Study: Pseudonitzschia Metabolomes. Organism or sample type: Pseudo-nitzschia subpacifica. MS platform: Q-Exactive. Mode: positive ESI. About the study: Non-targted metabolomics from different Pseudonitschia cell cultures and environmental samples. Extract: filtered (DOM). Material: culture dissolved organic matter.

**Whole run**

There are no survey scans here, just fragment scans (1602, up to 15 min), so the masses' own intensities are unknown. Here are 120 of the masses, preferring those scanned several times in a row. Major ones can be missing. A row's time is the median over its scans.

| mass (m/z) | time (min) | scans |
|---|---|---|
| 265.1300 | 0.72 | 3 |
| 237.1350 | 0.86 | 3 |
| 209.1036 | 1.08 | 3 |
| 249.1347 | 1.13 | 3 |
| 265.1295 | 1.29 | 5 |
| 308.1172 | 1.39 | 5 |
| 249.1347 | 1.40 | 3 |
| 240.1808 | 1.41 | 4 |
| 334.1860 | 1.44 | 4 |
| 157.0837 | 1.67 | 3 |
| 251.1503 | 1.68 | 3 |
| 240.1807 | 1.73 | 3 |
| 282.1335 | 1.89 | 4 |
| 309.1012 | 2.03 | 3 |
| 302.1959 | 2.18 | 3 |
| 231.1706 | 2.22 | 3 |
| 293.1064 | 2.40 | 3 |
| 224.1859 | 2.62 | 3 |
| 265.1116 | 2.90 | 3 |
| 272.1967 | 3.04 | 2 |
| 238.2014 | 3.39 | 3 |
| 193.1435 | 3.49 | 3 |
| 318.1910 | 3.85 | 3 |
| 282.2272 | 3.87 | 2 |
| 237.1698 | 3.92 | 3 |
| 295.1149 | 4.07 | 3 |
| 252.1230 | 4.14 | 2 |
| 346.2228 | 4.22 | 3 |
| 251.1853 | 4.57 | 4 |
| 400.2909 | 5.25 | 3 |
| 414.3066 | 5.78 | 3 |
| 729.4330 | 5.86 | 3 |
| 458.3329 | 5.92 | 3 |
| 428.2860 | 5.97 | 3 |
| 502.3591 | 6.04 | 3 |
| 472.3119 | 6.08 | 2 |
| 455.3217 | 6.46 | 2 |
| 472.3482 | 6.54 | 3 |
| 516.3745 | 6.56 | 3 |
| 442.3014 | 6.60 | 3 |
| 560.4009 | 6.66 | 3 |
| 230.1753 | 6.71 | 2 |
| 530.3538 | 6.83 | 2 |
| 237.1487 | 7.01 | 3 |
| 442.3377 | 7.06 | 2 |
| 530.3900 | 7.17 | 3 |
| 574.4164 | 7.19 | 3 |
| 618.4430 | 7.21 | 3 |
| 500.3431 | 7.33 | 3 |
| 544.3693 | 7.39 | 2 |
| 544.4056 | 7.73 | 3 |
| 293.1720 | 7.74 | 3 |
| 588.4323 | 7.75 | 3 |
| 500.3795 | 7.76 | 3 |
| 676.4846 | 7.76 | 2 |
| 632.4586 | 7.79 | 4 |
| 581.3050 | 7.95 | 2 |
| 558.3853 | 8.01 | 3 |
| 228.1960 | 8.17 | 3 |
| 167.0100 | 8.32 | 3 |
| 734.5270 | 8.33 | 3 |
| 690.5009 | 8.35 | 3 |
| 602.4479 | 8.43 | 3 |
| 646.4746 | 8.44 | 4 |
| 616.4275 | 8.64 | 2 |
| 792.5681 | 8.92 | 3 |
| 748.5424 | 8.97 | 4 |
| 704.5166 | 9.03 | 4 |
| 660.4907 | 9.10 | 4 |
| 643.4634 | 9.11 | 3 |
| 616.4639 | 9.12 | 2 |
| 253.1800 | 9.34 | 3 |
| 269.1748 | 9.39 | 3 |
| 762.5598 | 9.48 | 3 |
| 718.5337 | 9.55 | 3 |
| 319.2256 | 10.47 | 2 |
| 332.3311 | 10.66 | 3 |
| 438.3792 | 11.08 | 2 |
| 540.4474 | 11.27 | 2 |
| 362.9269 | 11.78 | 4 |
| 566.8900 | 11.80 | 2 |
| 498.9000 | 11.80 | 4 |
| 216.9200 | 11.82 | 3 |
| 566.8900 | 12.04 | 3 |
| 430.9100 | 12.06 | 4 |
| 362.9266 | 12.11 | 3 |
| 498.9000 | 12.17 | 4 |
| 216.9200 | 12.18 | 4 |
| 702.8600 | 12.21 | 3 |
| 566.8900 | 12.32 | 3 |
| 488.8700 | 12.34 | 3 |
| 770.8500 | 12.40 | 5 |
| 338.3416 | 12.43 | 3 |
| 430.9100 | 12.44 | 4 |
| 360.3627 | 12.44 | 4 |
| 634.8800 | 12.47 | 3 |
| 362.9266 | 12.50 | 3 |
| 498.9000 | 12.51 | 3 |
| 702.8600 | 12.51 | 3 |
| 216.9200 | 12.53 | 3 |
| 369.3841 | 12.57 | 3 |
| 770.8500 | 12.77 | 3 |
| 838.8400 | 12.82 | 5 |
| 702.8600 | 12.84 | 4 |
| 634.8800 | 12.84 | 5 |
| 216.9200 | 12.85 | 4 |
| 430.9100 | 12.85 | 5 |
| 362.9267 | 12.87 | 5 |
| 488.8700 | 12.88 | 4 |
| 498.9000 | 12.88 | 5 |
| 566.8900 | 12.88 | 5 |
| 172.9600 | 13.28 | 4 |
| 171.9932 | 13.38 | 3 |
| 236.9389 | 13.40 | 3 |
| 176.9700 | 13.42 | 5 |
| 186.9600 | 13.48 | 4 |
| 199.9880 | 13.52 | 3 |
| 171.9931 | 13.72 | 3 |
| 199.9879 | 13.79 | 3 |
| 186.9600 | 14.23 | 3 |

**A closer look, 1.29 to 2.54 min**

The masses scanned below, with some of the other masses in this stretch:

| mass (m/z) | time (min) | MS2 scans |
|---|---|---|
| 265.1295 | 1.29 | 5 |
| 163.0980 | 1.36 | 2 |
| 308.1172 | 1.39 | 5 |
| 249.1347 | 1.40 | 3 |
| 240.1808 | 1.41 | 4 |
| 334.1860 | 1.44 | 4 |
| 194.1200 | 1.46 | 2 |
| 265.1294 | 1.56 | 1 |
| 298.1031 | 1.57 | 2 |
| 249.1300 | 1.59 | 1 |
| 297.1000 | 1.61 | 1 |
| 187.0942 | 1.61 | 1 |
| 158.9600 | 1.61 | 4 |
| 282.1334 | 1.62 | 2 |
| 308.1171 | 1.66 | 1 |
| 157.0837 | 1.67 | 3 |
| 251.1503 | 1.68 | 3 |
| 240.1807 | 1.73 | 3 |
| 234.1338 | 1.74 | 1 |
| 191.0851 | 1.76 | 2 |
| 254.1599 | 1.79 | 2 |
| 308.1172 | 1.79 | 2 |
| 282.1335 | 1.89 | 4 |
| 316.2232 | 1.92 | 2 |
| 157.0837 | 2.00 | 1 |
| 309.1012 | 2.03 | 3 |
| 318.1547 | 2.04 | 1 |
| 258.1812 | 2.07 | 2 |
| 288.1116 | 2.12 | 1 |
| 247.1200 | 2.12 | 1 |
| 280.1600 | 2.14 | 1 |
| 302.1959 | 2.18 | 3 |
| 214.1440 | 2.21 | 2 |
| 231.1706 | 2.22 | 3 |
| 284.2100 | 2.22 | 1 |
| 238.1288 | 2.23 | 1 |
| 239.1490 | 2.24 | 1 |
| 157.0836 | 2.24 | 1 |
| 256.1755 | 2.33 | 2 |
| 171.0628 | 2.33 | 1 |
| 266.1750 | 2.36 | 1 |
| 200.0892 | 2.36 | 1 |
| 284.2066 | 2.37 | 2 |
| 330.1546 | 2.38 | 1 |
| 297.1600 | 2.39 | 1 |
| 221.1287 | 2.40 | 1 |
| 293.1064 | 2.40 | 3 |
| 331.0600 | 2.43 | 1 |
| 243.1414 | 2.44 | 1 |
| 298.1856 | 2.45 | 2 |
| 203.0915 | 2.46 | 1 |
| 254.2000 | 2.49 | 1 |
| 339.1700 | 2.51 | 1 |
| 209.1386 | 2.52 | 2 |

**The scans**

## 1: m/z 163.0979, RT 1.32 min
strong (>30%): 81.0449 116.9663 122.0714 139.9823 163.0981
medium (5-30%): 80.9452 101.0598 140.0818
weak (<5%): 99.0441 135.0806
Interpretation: Best ion formula, uncertain: C8H11N4+.

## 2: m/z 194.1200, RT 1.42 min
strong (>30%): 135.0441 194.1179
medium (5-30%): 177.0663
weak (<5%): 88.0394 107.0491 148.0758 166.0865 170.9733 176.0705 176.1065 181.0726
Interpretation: Ion C11H16NO2+, likely [M+H]+ of C11H15NO2; structure open.
Peaks: m/z 88.0394 C3H6NO2+; m/z 107.0491 C7H7O+ loss of C4H9NO; m/z 135.0441 C8H7O2+ loss of C3H9N; m/z 176.1065 C11H14NO+ loss of H2O; m/z 194.1179 C11H16NO2+ precursor
Structure candidates for C11H15NO2 [M+H]+, most likely first: 1,3-Benzodioxolylbutanamine, CCC(N)Cc1ccc2c(c1)OCO2 4%; CNC(C)Cc1cccc(C(=O)O)c1 (in silico) 3%; 2-phenyl-2-(propan-2-ylamino)acetic acid, CC(C)NC(C(=O)O)c1ccccc1 3%; not listed 90%

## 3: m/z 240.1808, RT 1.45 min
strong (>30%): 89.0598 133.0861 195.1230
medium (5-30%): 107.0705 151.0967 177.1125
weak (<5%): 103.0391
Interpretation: Likely 3,6,9,12-Tetraoxatetradecan-1-ol, CCOCCOCCOCCOCCO (C10H22O5, [M+NH4]+). Likely class: Organooxygen compounds.
Peaks: m/z 89.0598 C4H9O2+; m/z 107.0705 C4H11O3+; m/z 151.0967 C6H15O4+ loss of C4H11NO; m/z 177.1125 C8H17O4+; m/z 195.1230 C8H19O5+ loss of C2H7N
Structure candidates for C10H22O5 [M+NH4]+, most likely first: 3,6,9,12-Tetraoxatetradecan-1-ol, CCOCCOCCOCCOCCO 73%; not listed 27%

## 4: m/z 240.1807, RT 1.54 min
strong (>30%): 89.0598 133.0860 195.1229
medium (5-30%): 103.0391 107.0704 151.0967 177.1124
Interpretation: Likely 3,6,9,12-Tetraoxatetradecan-1-ol, CCOCCOCCOCCOCCO (C10H22O5, [M+NH4]+). Likely class: Organooxygen compounds.
Peaks: m/z 89.0598 C4H9O2+; m/z 103.0391 C4H7O3+; m/z 107.0704 C4H11O3+; m/z 151.0967 C6H15O4+ loss of C4H11NO; m/z 177.1124 C8H17O4+; m/z 195.1229 C8H19O5+ loss of C2H7N
Structure candidates for C10H22O5 [M+NH4]+, most likely first: 3,6,9,12-Tetraoxatetradecan-1-ol, CCOCCOCCOCCOCCO 73%; not listed 27%

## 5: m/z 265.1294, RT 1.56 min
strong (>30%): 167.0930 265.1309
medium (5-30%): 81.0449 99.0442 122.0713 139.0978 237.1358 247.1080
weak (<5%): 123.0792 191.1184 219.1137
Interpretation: Best ion formula, uncertain: C12H17N4O3+. This scan alone may not settle the call.
Peaks: m/z 81.0449 C4H5N2+; m/z 99.0442 C5H7O2+; m/z 122.0713 C6H8N3+; m/z 139.0978 C6H11N4+; m/z 167.0930 C7H11N4O+ loss of C5H6O2; m/z 237.1358 C11H17N4O2+ loss of CO; m/z 265.1309 C12H17N4O3+ precursor

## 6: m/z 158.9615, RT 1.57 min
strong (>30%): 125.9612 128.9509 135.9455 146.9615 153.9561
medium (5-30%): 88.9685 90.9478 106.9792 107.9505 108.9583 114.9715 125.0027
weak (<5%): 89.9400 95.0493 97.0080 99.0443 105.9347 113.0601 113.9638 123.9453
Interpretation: Reads as salt cluster ion.

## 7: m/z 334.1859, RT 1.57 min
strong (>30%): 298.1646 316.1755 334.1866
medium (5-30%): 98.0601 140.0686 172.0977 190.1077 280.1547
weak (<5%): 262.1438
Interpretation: Ion C15H28NO7+, likely [M+H]+ of C15H27NO7; structure open.
Peaks: m/z 98.0601 C5H8NO+; m/z 172.0977 C8H14NO3+; m/z 190.1077 C8H16NO4+; m/z 280.1547 C15H22NO4+ loss of 3 H2O; m/z 298.1646 C15H24NO5+ loss of 2 H2O; m/z 316.1755 C15H26NO6+ loss of H2O; m/z 334.1866 C15H28NO7+ precursor

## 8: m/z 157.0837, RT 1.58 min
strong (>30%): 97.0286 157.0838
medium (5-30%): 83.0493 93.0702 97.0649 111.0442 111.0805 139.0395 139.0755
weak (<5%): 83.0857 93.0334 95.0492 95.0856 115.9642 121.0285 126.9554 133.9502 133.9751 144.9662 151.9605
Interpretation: By mass alone: 111.0442 C6H7O2+, 97.0286 C5H5O2+, 83.0493 C5H7O+.

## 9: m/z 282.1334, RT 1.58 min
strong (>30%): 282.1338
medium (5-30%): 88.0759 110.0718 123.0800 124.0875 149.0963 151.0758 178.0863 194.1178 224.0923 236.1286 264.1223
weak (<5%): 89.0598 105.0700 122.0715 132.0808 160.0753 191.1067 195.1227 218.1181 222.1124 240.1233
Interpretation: Ion C14H20NO5+, likely [M+H]+ of C14H19NO5; structure open.
Peaks: m/z 88.0759 C4H10NO+; m/z 89.0598 C4H9O2+; m/z 105.0700 C8H9+; m/z 123.0800 C8H11O+; m/z 132.0808 C9H10N+; m/z 149.0963 C10H13O+; m/z 151.0758 C9H11O2+; m/z 160.0753 C10H10NO+; m/z 178.0863 C10H12NO2+; m/z 191.1067 C12H15O2+ loss of C2H5NO3; m/z 194.1178 C11H16NO2+ loss of C3H4O3; m/z 218.1181 C13H16NO2+ loss of CH2O2 + H2O; m/z 222.1124 C12H16NO3+ loss of C2H4O2; m/z 224.0923 C11H14NO4+ loss of C3H6O; m/z 236.1286 C13H18NO3+ loss of CH2O2; m/z 240.1233 C12H18NO4+ loss of C2H2O; m/z 282.1338 C14H20NO5+ precursor
Structure candidates for C14H19NO5 [M+H]+, most likely first: CC(=O)C=CC=C(C)C1CNC(C(=O)O)C1CC(=O)O (in silico) 22%; not listed 78%

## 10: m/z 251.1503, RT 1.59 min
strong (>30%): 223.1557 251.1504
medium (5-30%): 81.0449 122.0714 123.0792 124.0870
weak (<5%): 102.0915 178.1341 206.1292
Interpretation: Ion C12H19N4O2+, likely [M+H]+ of C12H18N4O2; structure open. Likely class: Diazines.
Peaks: m/z 81.0449 C4H5N2+; m/z 102.0915 C5H12NO+; m/z 122.0714 C6H8N3+; m/z 123.0792 C6H9N3+•; m/z 124.0870 C6H10N3+; m/z 206.1292 C11H16N3O+ loss of CH3NO; m/z 223.1557 C11H19N4O+ loss of CO; m/z 251.1504 C12H19N4O2+ precursor
Structure candidates for C12H18N4O2 [M+H]+, most likely first: CC(=CCCO)N(C=O)Cc1cnc(C)nc1N 19%; CCC(=O)C(C)N(C=O)Cc1cnc(C)nc1N (in silico) 9%; not listed 72%

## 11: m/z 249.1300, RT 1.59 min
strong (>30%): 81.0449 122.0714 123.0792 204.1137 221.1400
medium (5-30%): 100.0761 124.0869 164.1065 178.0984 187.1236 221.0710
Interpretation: No annotation.

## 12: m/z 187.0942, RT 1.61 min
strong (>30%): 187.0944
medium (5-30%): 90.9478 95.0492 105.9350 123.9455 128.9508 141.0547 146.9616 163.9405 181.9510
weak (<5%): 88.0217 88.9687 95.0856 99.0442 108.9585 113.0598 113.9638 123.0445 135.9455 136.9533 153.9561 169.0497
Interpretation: By mass alone: 141.0547 C7H9O3+, 113.0598 C6H9O2+.

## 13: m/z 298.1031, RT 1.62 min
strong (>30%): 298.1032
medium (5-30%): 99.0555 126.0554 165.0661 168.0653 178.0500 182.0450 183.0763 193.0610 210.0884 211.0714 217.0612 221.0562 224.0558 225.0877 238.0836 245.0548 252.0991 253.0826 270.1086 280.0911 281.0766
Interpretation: Best ion formula, uncertain: C12H16N3O6+.
Peaks: m/z 99.0555 C4H7N2O+; m/z 126.0554 C6H8NO2+; m/z 165.0661 C8H9N2O2+; m/z 168.0653 C8H10NO3+; m/z 178.0500 C9H8NO3+; m/z 182.0450 C8H8NO4+; m/z 183.0763 C8H11N2O3+; m/z 193.0610 C9H9N2O3+; m/z 210.0884 C9H12N3O3+ loss of C3H4O3; m/z 211.0714 C9H11N2O4+ loss of C3H5NO2; m/z 217.0612 C11H9N2O3+; m/z 221.0562 C10H9N2O4+ loss of C2H7NO2; m/z 224.0558 C10H10NO5+ loss of C2H6N2O; m/z 225.0877 C10H13N2O4+ loss of C2H3NO2; m/z 252.0991 C11H14N3O4+ loss of CH2O2; m/z 253.0826 C11H13N2O5+ loss of CH3NO; m/z 270.1086 C11H16N3O5+ loss of CO; m/z 281.0766 C12H13N2O6+ loss of NH3; m/z 298.1032 C12H16N3O6+ precursor

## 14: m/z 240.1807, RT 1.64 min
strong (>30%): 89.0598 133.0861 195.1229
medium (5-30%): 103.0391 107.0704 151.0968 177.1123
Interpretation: Likely 3,6,9,12-Tetraoxatetradecan-1-ol, CCOCCOCCOCCOCCO (C10H22O5, [M+NH4]+). Likely class: Organooxygen compounds.
Peaks: m/z 89.0598 C4H9O2+; m/z 103.0391 C4H7O3+; m/z 107.0704 C4H11O3+; m/z 151.0968 C6H15O4+ loss of C4H11NO; m/z 177.1123 C8H17O4+; m/z 195.1229 C8H19O5+ loss of C2H7N
Structure candidates for C10H22O5 [M+NH4]+, most likely first: 3,6,9,12-Tetraoxatetradecan-1-ol, CCOCCOCCOCCOCCO 73%; not listed 27%

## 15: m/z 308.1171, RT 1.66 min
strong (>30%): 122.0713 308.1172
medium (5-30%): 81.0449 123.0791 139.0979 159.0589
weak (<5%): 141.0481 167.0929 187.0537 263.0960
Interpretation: Composition C13H18N5O2S+; not identified further.
Peaks: m/z 81.0449 C4H5N2+; m/z 122.0713 C6H8N3+; m/z 123.0791 C6H9N3+•; m/z 139.0979 C6H11N4+; m/z 141.0481 C6H9N2S+; m/z 159.0589 C6H11N2OS+; m/z 167.0929 C7H11N4O+; m/z 187.0537 C7H11N2O2S+; m/z 263.0960 C12H15N4OS+ loss of CH3NO; m/z 308.1172 C13H18N5O2S+ precursor

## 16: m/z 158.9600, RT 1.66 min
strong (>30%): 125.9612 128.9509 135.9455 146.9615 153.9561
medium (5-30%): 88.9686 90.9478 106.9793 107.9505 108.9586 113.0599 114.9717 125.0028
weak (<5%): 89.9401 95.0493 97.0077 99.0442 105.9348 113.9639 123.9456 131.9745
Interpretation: Reads as inorganic or metal-containing ion.

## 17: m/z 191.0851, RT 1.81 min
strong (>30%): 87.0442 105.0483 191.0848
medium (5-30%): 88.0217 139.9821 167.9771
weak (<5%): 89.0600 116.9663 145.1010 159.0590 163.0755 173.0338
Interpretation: Ion C7H15N2O2S+, likely [M+H]+ of C7H14N2O2S; structure open. Likely class: Carboxylic acids and derivatives.
Peaks: m/z 87.0442 C4H7O2+; m/z 88.0217 C3H6NS+; m/z 105.0483 C3H9N2S+ loss of C4H6O2; m/z 159.0590 C6H11N2OS+ loss of CH4O; m/z 191.0848 C7H15N2O2S+ precursor

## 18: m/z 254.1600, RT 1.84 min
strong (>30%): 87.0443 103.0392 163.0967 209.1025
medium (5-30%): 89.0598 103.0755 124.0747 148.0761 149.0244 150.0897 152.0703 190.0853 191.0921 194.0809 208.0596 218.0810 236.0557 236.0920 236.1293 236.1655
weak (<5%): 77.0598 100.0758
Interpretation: Ion C10H24NO6+, likely [M+NH4]+ of C10H20O6; structure open.
Peaks: m/z 77.0598 C3H9O2+; m/z 87.0443 C4H7O2+; m/z 89.0598 C4H9O2+; m/z 103.0392 C4H7O3+; m/z 103.0755 C5H11O2+; m/z 152.0703 C8H10NO2+; m/z 163.0967 C7H15O4+ loss of C3H9NO2; m/z 191.0921 C8H15O5+; m/z 209.1025 C8H17O6+ loss of C2H7N

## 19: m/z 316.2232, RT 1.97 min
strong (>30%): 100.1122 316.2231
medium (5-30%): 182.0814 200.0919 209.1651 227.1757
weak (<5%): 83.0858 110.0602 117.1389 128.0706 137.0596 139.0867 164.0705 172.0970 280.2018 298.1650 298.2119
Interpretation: Best ion formula, uncertain: C15H30N3O4+.
Peaks: m/z 83.0858 C6H11+; m/z 100.1122 C6H14N+; m/z 110.0602 C6H8NO+; m/z 117.1389 C6H17N2+; m/z 128.0706 C6H10NO2+; m/z 164.0705 C9H10NO2+; m/z 200.0919 C9H14NO4+; m/z 209.1651 C12H21N2O+; m/z 227.1757 C12H23N2O2+ loss of C3H7NO2; m/z 280.2018 C15H26N3O2+ loss of 2 H2O; m/z 298.2119 C15H28N3O3+ loss of H2O; m/z 316.2231 C15H30N3O4+ precursor

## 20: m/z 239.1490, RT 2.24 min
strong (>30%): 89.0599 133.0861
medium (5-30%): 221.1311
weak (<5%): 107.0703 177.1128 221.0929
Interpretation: Likely pentaethylene glycol, OCCOCCOCCOCCOCCO (C10H22O6, [M+H]+). Likely class: Organooxygen compounds.
Peaks: m/z 89.0599 C4H9O2+; m/z 133.0861 C6H13O3+
Structure candidates for C10H22O6 [M+H]+, most likely first: pentaethylene glycol, OCCOCCOCCOCCOCCO 84%; not listed 16%

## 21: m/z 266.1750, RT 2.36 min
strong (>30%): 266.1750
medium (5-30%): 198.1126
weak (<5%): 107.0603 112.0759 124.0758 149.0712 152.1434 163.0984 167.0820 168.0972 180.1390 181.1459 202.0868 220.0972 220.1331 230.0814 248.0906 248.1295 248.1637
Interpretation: Best ion formula, uncertain: C15H24NO3+.
Peaks: m/z 112.0759 C6H10NO+; m/z 124.0758 C7H10NO+; m/z 152.1434 C10H18N+; m/z 180.1390 C11H18NO+ loss of C4H6O2; m/z 198.1126 C10H16NO3+ loss of C5H8; m/z 220.1331 C13H18NO2+ loss of C2H6O; m/z 266.1750 C15H24NO3+ precursor

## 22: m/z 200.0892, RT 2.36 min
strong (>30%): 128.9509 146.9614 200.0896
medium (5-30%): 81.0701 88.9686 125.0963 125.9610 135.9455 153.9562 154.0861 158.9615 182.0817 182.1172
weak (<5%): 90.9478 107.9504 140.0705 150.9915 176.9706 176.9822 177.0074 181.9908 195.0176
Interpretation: Reads as inorganic or metal-containing ion.

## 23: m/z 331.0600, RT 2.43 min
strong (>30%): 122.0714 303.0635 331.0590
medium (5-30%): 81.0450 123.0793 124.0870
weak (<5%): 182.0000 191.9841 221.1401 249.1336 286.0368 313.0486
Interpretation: By mass alone: 124.0870 C6H10N3+, 122.0714 C6H8N3+, 81.0450 C4H5N2+.

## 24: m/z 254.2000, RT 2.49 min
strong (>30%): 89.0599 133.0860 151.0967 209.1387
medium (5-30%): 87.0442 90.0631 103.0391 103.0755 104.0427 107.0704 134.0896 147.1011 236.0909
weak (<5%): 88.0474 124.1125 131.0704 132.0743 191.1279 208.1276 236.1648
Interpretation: Unassigned.

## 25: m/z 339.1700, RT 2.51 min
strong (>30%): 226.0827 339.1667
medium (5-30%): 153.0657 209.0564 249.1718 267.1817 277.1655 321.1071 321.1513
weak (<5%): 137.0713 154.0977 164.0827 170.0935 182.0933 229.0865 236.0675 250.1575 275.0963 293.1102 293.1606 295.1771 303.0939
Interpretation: By mass alone: 154.0977 C7H12N3O+, 153.0657 C7H9N2O2+, 137.0713 C7H9N2O+.

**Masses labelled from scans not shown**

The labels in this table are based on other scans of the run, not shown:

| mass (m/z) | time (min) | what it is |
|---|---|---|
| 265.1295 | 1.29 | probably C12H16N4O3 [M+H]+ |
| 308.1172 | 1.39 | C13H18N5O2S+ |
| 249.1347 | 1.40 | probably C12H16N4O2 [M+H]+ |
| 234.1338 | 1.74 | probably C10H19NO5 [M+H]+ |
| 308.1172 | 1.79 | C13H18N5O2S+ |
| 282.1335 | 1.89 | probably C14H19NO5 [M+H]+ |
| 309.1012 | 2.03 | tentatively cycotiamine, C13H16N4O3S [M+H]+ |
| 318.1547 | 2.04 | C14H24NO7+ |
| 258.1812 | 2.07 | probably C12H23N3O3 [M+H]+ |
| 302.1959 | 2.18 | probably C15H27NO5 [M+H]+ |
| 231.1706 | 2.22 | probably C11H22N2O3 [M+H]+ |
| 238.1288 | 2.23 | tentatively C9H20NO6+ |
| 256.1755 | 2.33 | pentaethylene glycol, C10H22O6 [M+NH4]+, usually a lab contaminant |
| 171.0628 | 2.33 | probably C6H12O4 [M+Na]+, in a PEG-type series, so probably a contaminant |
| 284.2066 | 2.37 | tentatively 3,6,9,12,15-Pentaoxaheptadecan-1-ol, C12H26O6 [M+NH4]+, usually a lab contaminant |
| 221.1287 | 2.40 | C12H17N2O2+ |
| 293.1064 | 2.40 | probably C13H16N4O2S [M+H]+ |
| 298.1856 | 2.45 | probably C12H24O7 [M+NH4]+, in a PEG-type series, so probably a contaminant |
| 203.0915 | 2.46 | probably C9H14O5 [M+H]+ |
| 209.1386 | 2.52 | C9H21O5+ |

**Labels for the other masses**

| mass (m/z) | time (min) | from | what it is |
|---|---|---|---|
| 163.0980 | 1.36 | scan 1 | tentatively C8H11N4+ |
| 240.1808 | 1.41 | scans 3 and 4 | likely 3,6,9,12-Tetraoxatetradecan-1-ol, C10H22O5 [M+NH4]+, usually a lab contaminant |
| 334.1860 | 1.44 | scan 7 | probably C15H27NO7 [M+H]+ |
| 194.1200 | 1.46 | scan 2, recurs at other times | probably C11H15NO2 [M+H]+ (perhaps background, or a peak's tail) |
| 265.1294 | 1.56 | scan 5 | tentatively C12H17N4O3+ |
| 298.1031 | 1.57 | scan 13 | tentatively C12H16N3O6+ |
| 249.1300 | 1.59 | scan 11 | no label |
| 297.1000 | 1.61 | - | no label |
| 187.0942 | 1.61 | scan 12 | no label |
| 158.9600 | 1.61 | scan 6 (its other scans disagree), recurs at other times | probably a salt cluster ion (perhaps background, or a peak's tail) |
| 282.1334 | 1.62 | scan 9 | probably C14H19NO5 [M+H]+ |
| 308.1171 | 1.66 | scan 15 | C13H18N5O2S+ |
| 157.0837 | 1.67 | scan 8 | no label |
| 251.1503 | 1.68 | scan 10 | probably C12H18N4O2 [M+H]+ |
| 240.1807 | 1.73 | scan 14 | likely 3,6,9,12-Tetraoxatetradecan-1-ol, C10H22O5 [M+NH4]+, usually a lab contaminant |
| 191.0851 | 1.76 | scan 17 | probably C7H14N2O2S [M+H]+ |
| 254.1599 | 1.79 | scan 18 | probably C10H20O6 [M+NH4]+ |
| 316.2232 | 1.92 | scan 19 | tentatively C15H30N3O4+ |
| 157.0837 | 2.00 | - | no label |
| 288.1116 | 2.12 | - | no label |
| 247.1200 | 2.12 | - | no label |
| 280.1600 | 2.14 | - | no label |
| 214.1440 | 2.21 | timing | probably [M+H-NH3]+ of the molecule that gives 231.1706 (C11H22N2O3) |
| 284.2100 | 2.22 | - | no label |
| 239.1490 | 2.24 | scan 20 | likely pentaethylene glycol, C10H22O6 [M+H]+, usually a lab contaminant |
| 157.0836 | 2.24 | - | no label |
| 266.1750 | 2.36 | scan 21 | tentatively C15H24NO3+ |
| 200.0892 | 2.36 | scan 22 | probably an inorganic or metal-containing ion |
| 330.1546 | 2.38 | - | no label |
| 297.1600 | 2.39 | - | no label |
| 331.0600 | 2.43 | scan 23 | no label |
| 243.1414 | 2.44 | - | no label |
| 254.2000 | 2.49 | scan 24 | no label |
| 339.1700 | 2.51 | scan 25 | no label |

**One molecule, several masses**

- At 2.22 min, 2 masses probably come from one molecule, C11H22N2O3: 231.1706 [M+H]+ and 214.1440 [M+H-NH3]+.